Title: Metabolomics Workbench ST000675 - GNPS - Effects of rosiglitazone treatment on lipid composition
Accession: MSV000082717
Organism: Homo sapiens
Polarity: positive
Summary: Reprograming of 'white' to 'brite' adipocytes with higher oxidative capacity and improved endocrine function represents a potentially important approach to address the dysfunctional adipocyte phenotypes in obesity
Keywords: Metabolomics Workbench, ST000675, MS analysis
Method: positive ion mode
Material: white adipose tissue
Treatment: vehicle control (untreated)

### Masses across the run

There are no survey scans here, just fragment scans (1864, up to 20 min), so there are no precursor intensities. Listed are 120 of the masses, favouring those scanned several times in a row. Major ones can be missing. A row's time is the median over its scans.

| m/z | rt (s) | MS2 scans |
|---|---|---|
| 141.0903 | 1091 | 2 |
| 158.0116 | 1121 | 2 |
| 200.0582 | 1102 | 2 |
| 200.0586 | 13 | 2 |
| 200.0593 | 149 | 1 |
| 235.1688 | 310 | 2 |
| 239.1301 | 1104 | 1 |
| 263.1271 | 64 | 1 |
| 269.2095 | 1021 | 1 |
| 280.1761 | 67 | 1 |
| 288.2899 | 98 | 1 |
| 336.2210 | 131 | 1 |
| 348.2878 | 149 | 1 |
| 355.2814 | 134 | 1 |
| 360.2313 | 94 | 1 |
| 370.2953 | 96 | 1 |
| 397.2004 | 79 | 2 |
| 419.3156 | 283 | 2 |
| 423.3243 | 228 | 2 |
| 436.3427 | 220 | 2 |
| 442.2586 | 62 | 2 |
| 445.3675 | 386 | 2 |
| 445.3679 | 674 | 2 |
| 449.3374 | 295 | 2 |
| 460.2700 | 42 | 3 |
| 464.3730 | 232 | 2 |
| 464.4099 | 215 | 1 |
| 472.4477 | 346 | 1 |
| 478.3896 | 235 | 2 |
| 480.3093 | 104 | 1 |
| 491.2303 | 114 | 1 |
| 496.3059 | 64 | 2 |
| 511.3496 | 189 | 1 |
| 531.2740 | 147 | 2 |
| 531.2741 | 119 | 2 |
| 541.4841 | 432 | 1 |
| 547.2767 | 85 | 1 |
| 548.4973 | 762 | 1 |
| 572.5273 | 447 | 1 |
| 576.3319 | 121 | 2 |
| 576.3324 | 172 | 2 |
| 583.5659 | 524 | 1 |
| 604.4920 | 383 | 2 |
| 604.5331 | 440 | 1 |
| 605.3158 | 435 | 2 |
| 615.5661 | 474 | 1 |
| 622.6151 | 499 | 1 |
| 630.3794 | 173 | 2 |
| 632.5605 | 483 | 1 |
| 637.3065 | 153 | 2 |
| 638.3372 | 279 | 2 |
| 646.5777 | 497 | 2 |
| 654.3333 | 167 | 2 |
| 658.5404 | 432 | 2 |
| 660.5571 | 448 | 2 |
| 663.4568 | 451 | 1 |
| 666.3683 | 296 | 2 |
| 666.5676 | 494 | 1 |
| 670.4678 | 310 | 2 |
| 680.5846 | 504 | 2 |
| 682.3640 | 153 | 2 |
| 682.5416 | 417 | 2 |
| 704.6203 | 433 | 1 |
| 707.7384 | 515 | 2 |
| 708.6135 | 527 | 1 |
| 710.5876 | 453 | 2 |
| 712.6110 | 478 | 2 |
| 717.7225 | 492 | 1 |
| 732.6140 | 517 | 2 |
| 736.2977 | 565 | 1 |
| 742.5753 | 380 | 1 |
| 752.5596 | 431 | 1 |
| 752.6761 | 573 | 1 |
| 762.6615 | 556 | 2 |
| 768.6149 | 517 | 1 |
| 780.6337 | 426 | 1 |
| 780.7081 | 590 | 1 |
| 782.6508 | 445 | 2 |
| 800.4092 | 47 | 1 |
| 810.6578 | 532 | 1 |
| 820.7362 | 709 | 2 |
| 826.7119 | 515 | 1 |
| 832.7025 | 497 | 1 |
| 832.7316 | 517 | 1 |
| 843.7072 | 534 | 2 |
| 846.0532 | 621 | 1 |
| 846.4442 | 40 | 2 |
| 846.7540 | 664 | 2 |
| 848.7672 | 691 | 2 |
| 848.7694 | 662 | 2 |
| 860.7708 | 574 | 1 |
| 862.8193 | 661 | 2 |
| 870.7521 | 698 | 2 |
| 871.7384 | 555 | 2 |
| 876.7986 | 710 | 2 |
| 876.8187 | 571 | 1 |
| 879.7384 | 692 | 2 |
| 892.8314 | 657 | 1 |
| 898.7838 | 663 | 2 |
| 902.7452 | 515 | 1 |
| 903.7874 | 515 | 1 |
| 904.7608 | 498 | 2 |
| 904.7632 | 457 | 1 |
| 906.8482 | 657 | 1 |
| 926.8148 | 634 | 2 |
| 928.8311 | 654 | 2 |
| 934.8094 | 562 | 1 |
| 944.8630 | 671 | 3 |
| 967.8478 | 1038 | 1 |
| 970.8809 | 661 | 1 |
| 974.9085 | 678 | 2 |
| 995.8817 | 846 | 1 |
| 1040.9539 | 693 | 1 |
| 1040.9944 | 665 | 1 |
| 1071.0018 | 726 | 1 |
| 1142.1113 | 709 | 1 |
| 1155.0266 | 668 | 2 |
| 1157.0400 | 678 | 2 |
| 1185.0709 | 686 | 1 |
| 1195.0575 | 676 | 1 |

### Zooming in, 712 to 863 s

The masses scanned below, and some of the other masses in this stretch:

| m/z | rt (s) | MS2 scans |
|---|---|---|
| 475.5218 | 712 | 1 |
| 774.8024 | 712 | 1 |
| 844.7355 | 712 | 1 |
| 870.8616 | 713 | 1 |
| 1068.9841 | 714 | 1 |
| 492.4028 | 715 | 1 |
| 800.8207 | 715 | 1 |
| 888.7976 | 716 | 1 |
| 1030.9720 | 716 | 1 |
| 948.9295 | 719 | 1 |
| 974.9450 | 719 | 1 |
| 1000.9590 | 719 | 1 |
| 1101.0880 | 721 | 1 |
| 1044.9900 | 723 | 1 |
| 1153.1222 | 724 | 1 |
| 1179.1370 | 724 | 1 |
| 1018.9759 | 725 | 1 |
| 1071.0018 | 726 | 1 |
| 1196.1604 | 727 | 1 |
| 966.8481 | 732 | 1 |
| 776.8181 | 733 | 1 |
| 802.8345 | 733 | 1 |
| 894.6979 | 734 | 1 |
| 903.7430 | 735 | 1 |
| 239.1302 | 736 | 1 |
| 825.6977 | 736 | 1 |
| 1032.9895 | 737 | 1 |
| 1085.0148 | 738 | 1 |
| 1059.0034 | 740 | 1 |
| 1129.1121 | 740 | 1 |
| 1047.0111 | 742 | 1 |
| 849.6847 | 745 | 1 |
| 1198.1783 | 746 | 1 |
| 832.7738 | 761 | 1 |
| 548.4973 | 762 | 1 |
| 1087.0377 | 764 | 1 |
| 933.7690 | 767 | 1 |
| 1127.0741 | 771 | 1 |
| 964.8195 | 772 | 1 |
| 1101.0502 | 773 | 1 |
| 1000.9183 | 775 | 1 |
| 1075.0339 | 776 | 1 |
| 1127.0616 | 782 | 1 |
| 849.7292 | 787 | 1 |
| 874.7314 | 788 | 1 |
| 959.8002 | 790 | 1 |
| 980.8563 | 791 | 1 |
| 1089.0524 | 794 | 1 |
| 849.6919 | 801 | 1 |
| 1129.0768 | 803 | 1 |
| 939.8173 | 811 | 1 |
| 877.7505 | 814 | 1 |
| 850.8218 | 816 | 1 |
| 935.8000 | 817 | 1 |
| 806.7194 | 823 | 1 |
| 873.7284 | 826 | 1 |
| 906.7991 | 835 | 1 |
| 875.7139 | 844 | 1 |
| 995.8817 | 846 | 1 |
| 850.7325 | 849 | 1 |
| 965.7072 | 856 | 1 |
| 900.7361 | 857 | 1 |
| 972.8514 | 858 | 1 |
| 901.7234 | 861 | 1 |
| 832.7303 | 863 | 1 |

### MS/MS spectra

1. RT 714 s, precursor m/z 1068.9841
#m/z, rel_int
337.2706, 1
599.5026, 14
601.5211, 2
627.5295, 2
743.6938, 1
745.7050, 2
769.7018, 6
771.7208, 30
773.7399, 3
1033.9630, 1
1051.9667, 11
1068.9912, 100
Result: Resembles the [M+NH4]+ spectrum of TG 60:4 (m/z 984.8954); the precursor differs by +C6H12. That gives C69H126O6 ([M+NH4]+). Probably C6H12 more (longer chain); the site is not known. The link is tentative.
Peak assignments:
- 599.5026 C39H67O4+
- 601.5211 C39H69O4+
- 745.7050 C49H93O4+
- 769.7018 C51H93O4+
- 771.7208 C51H95O4+
- 773.7399 C51H97O4+
- 1068.9912 C69H130NO6+ (precursor)

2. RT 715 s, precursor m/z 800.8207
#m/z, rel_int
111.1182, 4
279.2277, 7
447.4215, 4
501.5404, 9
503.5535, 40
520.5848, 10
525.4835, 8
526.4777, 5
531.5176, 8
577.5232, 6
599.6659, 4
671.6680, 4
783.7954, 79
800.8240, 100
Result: Ion formula probably C54H106NO2+.
Peak assignments:
- 447.4215 C30H55O2+
- 501.5404 C36H69+
- 503.5535 C36H71+
- 520.5848 C36H74N+
- 531.5176 C36H67O2+
- 671.6680 C46H87O2+ (loss of C8H19N)
- 783.7954 C54H103O2+ (loss of NH3)
- 800.8240 C54H106NO2+ (precursor)

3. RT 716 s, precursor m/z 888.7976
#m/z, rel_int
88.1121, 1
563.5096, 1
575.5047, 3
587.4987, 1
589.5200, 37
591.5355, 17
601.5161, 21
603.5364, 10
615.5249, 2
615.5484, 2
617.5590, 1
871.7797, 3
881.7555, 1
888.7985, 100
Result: triacylglycerol; TG 53:3; C56H102O6; [M+NH4]+.
Peak assignments:
- 575.5047 C37H67O4+
- 589.5200 C38H69O4+
- 591.5355 C38H71O4+
- 601.5161 C39H69O4+
- 603.5364 C39H71O4+
- 871.7797 C56H103O6+ (loss of NH3)
- 888.7985 C56H106NO6+ (precursor)

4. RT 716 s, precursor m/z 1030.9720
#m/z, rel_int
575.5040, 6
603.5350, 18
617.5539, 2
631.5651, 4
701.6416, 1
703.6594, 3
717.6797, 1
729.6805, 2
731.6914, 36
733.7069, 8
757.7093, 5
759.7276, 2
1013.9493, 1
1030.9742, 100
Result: Ion formula probably C66H128NO6+.
Peak assignments:
- 575.5040 C37H67O4+
- 603.5350 C39H71O4+
- 617.5539 C40H73O4+
- 631.5651 C41H75O4+
- 703.6594 C46H87O4+
- 729.6805 C48H89O4+
- 731.6914 C48H91O4+
- 733.7069 C48H93O4+
- 757.7093 C50H93O4+
- 759.7276 C50H95O4+
- 1030.9742 C66H128NO6+ (precursor)

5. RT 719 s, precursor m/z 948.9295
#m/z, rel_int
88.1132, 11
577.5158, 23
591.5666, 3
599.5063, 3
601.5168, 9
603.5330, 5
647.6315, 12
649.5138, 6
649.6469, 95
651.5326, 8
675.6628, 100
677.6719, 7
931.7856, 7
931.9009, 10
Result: Ion formula probably C61H122NO5+.
Peak assignments:
- 647.6315 C43H83O3+
- 649.6469 C43H85O3+
- 675.6628 C45H87O3+
- 931.9009 C61H119O5+ (loss of NH3)

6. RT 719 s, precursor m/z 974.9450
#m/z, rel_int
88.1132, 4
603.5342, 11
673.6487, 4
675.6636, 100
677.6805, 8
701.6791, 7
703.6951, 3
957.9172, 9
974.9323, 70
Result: Ion formula probably C63H124NO5+.
Peak assignments:
- 673.6487 C45H85O3+
- 675.6636 C45H87O3+
- 677.6805 C45H89O3+
- 701.6791 C47H89O3+
- 957.9172 C63H121O5+ (loss of NH3)

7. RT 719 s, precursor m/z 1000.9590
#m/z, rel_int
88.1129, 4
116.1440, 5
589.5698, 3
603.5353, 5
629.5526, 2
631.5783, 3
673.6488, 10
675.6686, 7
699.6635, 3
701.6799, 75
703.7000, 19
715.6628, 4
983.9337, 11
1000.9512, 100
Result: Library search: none. Formula: undetermined. Precursor loses NH3 to 983.9337. By mass alone: 116.1440 C7H18N+, 88.1129 C5H14N+.

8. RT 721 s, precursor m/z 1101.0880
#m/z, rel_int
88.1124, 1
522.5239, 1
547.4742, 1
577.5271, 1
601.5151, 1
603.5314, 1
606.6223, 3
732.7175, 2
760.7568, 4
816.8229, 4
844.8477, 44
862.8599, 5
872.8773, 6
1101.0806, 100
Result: Ion formula probably C72H142NO5+.
Structure candidates for C72H141NO5 [M+H]+, most likely first:
- CCCCCCCCCCCCCCCCCCCCCCCC(O)C(CO)NC(=O)CCCCCCCCCCCCCC=CCCCCCCCCCCCCCCOC(=O)CCCCCCCCCCCCCCC: 8%
- CCCCCCCCCCCCCCCCCCCCCCCCCC(O)C(CO)NC(=O)CCCCCCCCCCCC=CCCCCCCCCCCCCCCOC(=O)CCCCCCCCCCCCCCC: 8%
- CCCCCCCCCCCCCCCCCCCCCC(O)C(CO)NC(=O)CCCCCCCCCCCCCCCC=CCCCCCCCCCCCCCCOC(=O)CCCCCCCCCCCCCCC: 5%
- CCCCCCCCCCCCCCCCCCCCC(O)C(CO)NC(=O)CCCCCCCCCCCCCCCCC=CCCCCCCCCCCCCCCOC(=O)CCCCCCCCCCCCCCC: 5%
- CCCCCCCCCCCCCCCCCCCCCCCCC(O)C(CO)NC(=O)CCCCCCCCCCCCC=CCCCCCCCCCCCCCCOC(=O)CCCCCCCCCCCCCCC: 4%
- not listed: 70%
Peak assignments:
- 606.6223 C40H80NO2+
- 760.7568 C50H98NO3+
- 816.8229 C54H106NO3+
- 844.8477 C56H110NO3+
- 862.8599 C56H112NO4+
- 872.8773 C58H114NO3+
- 1101.0806 C72H142NO5+ (precursor)

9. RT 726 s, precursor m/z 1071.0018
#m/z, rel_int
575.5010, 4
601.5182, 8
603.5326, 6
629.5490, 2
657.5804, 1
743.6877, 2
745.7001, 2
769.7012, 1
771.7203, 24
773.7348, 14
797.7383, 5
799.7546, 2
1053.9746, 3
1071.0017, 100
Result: Ion formula probably C69H132NO6+.
Peak assignments:
- 601.5182 C39H69O4+
- 603.5326 C39H71O4+
- 629.5490 C41H73O4+
- 657.5804 C43H77O4+
- 743.6877 C49H91O4+
- 771.7203 C51H95O4+
- 773.7348 C51H97O4+
- 797.7383 C53H97O4+
- 799.7546 C53H99O4+
- 1053.9746 C69H129O6+ (loss of NH3)
- 1071.0017 C69H132NO6+ (precursor)

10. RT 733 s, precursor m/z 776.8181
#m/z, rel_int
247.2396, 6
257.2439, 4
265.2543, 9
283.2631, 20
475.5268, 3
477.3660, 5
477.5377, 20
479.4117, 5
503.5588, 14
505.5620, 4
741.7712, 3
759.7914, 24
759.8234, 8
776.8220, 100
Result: Ion formula probably C52H106NO2+. This scan alone may not settle the call.
Peak assignments:
- 265.2543 C18H33O+
- 283.2631 C18H35O2+
- 475.5268 C34H67+
- 477.5377 C34H69+
- 503.5588 C36H71+
- 759.7914 C52H103O2+ (loss of NH3)
- 776.8220 C52H106NO2+ (precursor)

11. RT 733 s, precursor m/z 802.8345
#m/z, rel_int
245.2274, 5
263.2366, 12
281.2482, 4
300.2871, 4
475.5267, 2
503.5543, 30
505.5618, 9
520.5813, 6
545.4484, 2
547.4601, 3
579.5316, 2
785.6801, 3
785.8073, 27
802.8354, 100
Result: Ion formula probably C54H108NO2+.
Peak assignments:
- 245.2274 C18H29+
- 263.2366 C18H31O+
- 281.2482 C18H33O2+
- 475.5267 C34H67+
- 503.5543 C36H71+
- 520.5813 C36H74N+
- 785.8073 C54H105O2+ (loss of NH3)
- 802.8354 C54H108NO2+ (precursor)

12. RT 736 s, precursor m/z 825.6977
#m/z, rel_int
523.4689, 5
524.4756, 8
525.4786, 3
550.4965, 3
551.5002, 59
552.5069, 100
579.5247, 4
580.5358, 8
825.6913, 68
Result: Ion formula probably C53H93O6+.

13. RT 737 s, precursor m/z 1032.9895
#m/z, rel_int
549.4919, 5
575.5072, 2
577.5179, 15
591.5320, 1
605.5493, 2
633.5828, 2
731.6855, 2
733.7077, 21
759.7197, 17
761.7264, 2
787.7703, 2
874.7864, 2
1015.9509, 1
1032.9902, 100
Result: Ion formula probably C66H130NO6+.
Peak assignments:
- 577.5179 C37H69O4+
- 591.5320 C38H71O4+
- 605.5493 C39H73O4+
- 633.5828 C41H77O4+
- 733.7077 C48H93O4+
- 759.7197 C50H95O4+
- 1032.9902 C66H130NO6+ (precursor)

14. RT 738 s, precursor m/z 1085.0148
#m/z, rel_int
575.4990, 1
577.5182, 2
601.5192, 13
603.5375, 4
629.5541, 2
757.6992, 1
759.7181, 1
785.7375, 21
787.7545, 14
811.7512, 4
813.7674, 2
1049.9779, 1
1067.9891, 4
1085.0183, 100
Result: Ion formula probably C70H134NO6+.
Peak assignments:
- 601.5192 C39H69O4+
- 603.5375 C39H71O4+
- 629.5541 C41H73O4+
- 759.7181 C50H95O4+
- 785.7375 C52H97O4+
- 787.7545 C52H99O4+
- 811.7512 C54H99O4+
- 813.7674 C54H101O4+
- 1049.9779 C70H129O5+ (loss of H2O + NH3)
- 1067.9891 C70H131O6+ (loss of NH3)
- 1085.0183 C70H134NO6+ (precursor)

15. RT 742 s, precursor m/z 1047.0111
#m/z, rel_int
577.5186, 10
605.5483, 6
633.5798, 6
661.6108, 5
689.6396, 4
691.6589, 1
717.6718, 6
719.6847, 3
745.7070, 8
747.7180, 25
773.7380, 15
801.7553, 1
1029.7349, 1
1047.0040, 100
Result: Ion formula probably C67H132NO6+.
Peak assignments:
- 577.5186 C37H69O4+
- 605.5483 C39H73O4+
- 633.5798 C41H77O4+
- 661.6108 C43H81O4+
- 689.6396 C45H85O4+
- 717.6718 C47H89O4+
- 745.7070 C49H93O4+
- 747.7180 C49H95O4+
- 773.7380 C51H97O4+
- 1047.0040 C67H132NO6+ (precursor)

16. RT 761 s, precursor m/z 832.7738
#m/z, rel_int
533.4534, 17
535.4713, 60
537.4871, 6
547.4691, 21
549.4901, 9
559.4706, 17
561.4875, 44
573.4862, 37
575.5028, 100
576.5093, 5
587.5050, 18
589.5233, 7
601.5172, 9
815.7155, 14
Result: Formula C53H98O5 ([M+NH4]+), rings plus double bonds: 5. No structure assigned.
Peak assignments:
- 533.4534 C34H61O4+
- 535.4713 C34H63O4+
- 537.4871 C34H65O4+
- 547.4691 C35H63O4+
- 549.4901 C35H65O4+
- 561.4875 C36H65O4+
- 575.5028 C37H67O4+
- 589.5233 C38H69O4+

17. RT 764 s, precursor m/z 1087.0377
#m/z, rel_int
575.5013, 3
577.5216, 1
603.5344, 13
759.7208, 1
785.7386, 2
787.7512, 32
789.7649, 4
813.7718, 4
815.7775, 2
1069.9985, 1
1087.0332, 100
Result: Likely formula C70H132O6 ([M+NH4]+, ion C70H136NO6+). Likely class: Glycerolipids.
Peak assignments:
- 603.5344 C39H71O4+
- 785.7386 C52H97O4+
- 787.7512 C52H99O4+
- 789.7649 C52H101O4+
- 813.7718 C54H101O4+
- 1087.0332 C70H136NO6+ (precursor)

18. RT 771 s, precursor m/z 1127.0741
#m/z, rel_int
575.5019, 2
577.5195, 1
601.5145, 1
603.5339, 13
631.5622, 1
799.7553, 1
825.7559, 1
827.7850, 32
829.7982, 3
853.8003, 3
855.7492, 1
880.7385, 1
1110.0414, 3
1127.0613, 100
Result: Ion formula probably C73H140NO6+.
Peak assignments:
- 799.7553 C53H99O4+
- 827.7850 C55H103O4+
- 829.7982 C55H105O4+
- 853.8003 C57H105O4+
- 1110.0414 C73H137O6+ (loss of NH3)
- 1127.0613 C73H140NO6+ (precursor)

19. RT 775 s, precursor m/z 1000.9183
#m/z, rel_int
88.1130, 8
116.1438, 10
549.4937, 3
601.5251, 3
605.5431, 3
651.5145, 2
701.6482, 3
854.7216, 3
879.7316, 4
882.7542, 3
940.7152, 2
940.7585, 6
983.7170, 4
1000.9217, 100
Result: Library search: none. Formula: undetermined. By mass alone: 116.1438 C7H18N+, 88.1130 C5H14N+.

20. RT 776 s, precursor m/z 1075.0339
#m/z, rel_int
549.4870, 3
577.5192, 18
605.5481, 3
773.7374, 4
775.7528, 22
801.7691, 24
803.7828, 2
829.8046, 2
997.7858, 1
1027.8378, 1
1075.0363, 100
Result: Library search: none. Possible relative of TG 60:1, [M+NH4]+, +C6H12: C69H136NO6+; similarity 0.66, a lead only. Formula: undetermined.

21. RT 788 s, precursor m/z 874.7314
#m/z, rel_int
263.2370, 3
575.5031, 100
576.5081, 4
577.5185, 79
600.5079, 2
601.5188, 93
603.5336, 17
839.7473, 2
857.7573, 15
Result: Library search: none. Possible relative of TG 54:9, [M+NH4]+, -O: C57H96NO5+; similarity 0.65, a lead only. Formula: undetermined.

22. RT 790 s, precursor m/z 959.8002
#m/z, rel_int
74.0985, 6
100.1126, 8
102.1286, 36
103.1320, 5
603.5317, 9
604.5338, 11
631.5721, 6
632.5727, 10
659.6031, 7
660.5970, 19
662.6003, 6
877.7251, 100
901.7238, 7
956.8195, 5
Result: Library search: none. Formula: undetermined. By mass alone: 102.1286 C6H16N+, 100.1126 C6H14N+.

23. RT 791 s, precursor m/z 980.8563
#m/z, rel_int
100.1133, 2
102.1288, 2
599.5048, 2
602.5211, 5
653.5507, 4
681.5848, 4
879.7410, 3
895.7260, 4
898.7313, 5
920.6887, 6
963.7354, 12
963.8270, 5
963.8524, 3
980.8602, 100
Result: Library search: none. Formula: undetermined. Precursor loses NH3 to 963.8270. By mass alone: 102.1288 C6H16N+.

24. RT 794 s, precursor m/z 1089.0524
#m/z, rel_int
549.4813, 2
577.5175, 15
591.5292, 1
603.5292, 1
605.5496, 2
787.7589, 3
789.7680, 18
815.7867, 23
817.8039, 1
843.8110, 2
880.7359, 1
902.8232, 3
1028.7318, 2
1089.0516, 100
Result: Ion formula probably C70H138NO6+.
Peak assignments:
- 605.5496 C39H73O4+
- 787.7589 C52H99O4+
- 789.7680 C52H101O4+
- 815.7867 C54H103O4+
- 817.8039 C54H105O4+
- 843.8110 C56H107O4+
- 1089.0516 C70H138NO6+ (precursor)

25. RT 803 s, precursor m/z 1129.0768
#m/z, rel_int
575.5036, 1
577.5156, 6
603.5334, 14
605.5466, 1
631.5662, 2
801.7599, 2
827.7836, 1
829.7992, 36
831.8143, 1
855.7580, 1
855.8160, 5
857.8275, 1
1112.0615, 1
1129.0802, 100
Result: Likely formula C73H138O6 ([M+NH4]+, ion C73H142NO6+). Likely class: Glycerolipids.
Peak assignments:
- 631.5662 C41H75O4+
- 827.7836 C55H103O4+
- 829.7992 C55H105O4+
- 855.8160 C57H107O4+
- 1112.0615 C73H139O6+ (loss of NH3)
- 1129.0802 C73H142NO6+ (precursor)

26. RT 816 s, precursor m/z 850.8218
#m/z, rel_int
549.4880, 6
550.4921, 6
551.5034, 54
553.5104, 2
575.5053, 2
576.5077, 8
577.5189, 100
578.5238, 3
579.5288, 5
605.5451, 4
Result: Ion formula probably C54H108NO5+.

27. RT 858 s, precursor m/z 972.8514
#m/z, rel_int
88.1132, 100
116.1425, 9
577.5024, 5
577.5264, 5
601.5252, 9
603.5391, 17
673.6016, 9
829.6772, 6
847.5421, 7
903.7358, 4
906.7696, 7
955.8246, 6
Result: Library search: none. Formula: undetermined. By mass alone: 116.1425 C7H18N+, 88.1132 C5H14N+.

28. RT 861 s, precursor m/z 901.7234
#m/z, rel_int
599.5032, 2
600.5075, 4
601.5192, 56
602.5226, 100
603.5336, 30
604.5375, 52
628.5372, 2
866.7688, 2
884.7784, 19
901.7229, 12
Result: Ion formula probably C57H98NaO6+. This spectrum alone may not be enough to confirm it.

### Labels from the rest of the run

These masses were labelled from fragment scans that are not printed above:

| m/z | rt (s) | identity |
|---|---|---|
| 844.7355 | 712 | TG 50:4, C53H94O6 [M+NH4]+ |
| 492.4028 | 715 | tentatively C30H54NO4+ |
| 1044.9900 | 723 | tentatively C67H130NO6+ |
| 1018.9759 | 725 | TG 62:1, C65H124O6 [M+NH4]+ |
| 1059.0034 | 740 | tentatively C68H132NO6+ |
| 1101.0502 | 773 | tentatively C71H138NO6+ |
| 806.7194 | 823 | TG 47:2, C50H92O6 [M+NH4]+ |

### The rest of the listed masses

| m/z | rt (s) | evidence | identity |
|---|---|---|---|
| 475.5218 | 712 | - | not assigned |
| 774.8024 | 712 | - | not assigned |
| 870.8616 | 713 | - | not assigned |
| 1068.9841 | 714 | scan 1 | probably C69H126O6 [M+NH4]+ |
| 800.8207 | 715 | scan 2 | tentatively C54H106NO2+ |
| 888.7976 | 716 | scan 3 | TG 53:3, C56H102O6 [M+NH4]+ |
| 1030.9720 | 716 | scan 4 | tentatively C66H128NO6+ |
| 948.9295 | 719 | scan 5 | tentatively C61H122NO5+ |
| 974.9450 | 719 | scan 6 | tentatively C63H124NO5+ |
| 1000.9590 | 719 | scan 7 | not assigned |
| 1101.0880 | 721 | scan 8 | tentatively C72H142NO5+ |
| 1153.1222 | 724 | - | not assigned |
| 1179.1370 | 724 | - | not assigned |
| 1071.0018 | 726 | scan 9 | tentatively C69H132NO6+ |
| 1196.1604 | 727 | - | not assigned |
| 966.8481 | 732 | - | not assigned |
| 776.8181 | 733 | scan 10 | tentatively C52H106NO2+ |
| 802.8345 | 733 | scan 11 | tentatively C54H108NO2+ |
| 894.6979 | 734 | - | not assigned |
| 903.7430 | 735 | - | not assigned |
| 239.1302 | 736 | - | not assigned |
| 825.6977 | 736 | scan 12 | tentatively C53H93O6+ |
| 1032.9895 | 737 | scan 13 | tentatively C66H130NO6+ |
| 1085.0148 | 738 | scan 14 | tentatively C70H134NO6+ |
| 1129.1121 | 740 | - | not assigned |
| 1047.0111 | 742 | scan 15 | tentatively C67H132NO6+ |
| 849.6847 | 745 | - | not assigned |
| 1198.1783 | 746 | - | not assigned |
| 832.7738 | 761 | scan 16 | probably C53H98O5 [M+NH4]+ |
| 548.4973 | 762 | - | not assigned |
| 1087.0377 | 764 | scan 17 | probably C70H132O6 [M+NH4]+ |
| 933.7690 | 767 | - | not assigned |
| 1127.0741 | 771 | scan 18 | tentatively C73H140NO6+ |
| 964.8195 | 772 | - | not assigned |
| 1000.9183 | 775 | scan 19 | not assigned |
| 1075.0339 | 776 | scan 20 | not assigned |
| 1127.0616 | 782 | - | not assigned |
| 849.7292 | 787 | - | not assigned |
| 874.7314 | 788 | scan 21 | not assigned |
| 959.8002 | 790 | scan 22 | not assigned |
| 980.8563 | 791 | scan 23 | not assigned |
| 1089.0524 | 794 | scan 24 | tentatively C70H138NO6+ |
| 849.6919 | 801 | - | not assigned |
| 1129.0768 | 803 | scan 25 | probably C73H138O6 [M+NH4]+ |
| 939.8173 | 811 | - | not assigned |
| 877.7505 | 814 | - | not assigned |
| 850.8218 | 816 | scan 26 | tentatively C54H108NO5+ |
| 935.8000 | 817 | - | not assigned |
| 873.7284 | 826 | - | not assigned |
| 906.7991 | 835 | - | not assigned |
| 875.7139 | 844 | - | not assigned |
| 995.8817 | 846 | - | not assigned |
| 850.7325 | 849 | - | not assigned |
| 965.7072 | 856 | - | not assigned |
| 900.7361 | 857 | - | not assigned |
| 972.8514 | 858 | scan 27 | not assigned |
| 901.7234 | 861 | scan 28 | tentatively C57H98NaO6+ |
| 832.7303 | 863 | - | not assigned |